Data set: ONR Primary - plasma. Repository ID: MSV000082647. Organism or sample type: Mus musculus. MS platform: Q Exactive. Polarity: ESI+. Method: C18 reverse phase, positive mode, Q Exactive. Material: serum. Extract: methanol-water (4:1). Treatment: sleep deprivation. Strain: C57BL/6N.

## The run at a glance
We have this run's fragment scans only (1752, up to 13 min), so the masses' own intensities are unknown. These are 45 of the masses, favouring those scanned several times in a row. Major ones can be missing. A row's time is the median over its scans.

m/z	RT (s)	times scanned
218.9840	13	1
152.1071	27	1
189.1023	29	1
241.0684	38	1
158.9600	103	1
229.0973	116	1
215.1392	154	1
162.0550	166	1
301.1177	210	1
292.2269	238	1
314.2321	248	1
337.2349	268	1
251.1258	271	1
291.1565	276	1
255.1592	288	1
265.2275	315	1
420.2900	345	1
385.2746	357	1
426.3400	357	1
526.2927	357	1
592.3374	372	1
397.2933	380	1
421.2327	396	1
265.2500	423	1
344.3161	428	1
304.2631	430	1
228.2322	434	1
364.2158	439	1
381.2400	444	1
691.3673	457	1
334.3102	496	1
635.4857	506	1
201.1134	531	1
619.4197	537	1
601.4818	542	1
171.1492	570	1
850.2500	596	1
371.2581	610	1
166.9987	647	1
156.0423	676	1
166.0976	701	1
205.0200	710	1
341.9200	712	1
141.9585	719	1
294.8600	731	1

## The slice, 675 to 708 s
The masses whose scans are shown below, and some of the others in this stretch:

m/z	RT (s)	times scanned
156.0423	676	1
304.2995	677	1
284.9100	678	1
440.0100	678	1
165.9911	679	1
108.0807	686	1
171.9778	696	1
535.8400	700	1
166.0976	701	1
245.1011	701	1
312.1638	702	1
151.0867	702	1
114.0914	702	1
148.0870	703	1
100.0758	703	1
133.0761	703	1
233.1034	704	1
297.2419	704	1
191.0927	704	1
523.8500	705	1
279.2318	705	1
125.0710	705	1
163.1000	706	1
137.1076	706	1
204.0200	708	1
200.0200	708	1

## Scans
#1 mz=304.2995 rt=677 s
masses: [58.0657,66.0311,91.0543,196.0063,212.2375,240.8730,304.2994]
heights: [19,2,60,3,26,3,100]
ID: [M]+ of C21H38N: Benzododecinium, CCCCCCCCCCCC[N+](C)(C)Cc1ccccc1, or an isomer much like it. Class: Benzene and substituted derivatives.
Peaks:
  304.2994 C21H38N+ precursor
  212.2375 C14H30N+ (C7H8 lost)
  91.0543 C7H7+
  58.0657 C3H8N+

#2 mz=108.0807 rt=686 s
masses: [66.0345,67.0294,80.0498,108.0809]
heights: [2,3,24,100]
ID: The ion is C7H10N+.
Peaks:
  108.0809 C7H10N+ precursor
  80.0498 C5H6N+ (C2H4 lost)
  66.0345 C4H4N+ (C3H6 lost)

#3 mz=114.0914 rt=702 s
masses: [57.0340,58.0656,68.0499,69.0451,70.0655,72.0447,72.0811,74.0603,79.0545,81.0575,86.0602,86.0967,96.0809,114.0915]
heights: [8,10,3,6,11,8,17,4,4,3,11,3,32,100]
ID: The ion is C6H12NO+.
Peaks:
  114.0915 C6H12NO+ precursor
  96.0809 C6H10N+ (H2O lost)
  86.0967 C5H12N+ (CO lost)
  86.0602 C4H8NO+ (C2H4 lost)
  79.0545 C6H7+ (H2O + NH3 lost)
  74.0603 C3H8NO+ (C3H4 lost)
  72.0811 C4H10N+ (C2H2O lost)
  72.0447 C3H6NO+ (C3H6 lost)
  70.0655 C4H8N+ (C2H4O lost)
  68.0499 C4H6N+ (C2H6O lost)
  58.0656 C3H8N+ (C3H4O lost)
  57.0340 C3H5O+ (C3H7N lost)

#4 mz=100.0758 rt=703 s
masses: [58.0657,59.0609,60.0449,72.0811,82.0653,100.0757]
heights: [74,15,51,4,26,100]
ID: The ion is C5H10NO+.
Peaks:
  100.0757 C5H10NO+ precursor
  82.0653 C5H8N+ (H2O lost)
  72.0811 C4H10N+ (CO lost)
  60.0449 C2H6NO+ (C3H4 lost)
  58.0657 C3H8N+ (C2H2O lost)

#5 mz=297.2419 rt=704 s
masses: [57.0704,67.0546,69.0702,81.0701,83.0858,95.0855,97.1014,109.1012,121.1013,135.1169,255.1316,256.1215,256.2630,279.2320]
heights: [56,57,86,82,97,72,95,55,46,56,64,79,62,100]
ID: The ion is C18H33O3+.
Peaks:
  279.2320 C18H31O2+ (H2O lost)
  135.1169 C10H15+
  121.1013 C9H13+
  109.1012 C8H13+
  97.1014 C7H13+
  95.0855 C7H11+
  83.0858 C6H11+
  81.0701 C6H9+
  69.0702 C5H9+
  67.0546 C5H7+
  57.0704 C4H9+

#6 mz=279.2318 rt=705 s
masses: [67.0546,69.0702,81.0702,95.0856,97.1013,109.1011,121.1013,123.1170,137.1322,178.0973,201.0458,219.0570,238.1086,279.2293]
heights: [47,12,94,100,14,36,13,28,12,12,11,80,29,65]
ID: The ion is C18H31O2+.
Peaks:
  279.2293 C18H31O2+ precursor
  137.1322 C10H17+
  123.1170 C9H15+
  121.1013 C9H13+
  109.1011 C8H13+
  97.1013 C7H13+
  95.0856 C7H11+
  81.0702 C6H9+
  69.0702 C5H9+
  67.0546 C5H7+

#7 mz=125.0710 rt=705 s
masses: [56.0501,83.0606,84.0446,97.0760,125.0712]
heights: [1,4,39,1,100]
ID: The ion is C6H9N2O+.
Peaks:
  125.0712 C6H9N2O+ precursor
  84.0446 C4H6NO+ (C2H3N lost)
  83.0606 C4H7N2+ (C2H2O lost)

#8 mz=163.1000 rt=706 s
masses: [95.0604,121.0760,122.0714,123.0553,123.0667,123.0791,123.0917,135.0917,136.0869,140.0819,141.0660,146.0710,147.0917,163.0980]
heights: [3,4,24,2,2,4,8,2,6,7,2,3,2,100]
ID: The ion is C8H11N4+.
Peaks:
  163.0980 C8H11N4+ precursor
  146.0710 C8H8N3+ (NH3 lost)
  136.0869 C7H10N3+ (HCN lost)
  123.0917 C7H11N2+ (CN2 lost)
  123.0791 C6H9N3+•
  123.0667 C5H7N4+ (C3H4 lost)
  122.0714 C6H8N3+ (C2H3N lost)
  121.0760 C7H9N2+ (CH2N2 lost)
  95.0604 C5H7N2+ (C3H4N2 lost)

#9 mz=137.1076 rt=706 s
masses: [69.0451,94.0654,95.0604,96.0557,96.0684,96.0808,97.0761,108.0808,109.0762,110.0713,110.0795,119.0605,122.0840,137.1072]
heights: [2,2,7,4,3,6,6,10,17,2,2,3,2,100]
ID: The ion is C8H13N2+.
Peaks:
  137.1072 C8H13N2+ precursor
  122.0840 C7H10N2+•
  109.0762 C6H9N2+ (C2H4 lost)
  108.0808 C7H10N+ (CH3N lost)
  97.0761 C5H9N2+ (C3H4 lost)
  96.0808 C6H10N+ (C2H3N lost)
  95.0604 C5H7N2+ (C3H6 lost)
  94.0654 C6H8N+ (C2H5N lost)
  69.0451 C3H5N2+ (C5H8 lost)

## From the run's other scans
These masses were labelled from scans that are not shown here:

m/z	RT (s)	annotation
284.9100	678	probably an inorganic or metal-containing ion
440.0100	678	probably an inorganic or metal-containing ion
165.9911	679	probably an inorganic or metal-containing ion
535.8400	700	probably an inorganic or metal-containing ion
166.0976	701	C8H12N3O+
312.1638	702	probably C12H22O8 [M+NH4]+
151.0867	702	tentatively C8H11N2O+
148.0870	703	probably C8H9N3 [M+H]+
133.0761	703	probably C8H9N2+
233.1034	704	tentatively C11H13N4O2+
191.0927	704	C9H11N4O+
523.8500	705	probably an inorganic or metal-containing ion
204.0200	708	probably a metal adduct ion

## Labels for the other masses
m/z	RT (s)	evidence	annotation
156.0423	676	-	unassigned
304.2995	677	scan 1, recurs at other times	Benzododecinium or an isomer, C21H38N [M]+, usually a lab contaminant (perhaps background, or a peak's tail)
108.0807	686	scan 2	C7H10N+
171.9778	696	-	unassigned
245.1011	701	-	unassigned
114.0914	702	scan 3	C6H12NO+
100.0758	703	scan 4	C5H10NO+
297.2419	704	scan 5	C18H33O3+
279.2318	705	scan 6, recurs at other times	C18H31O2+ (perhaps background, or a peak's tail)
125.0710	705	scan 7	C6H9N2O+
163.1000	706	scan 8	C8H11N4+
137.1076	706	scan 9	C8H13N2+
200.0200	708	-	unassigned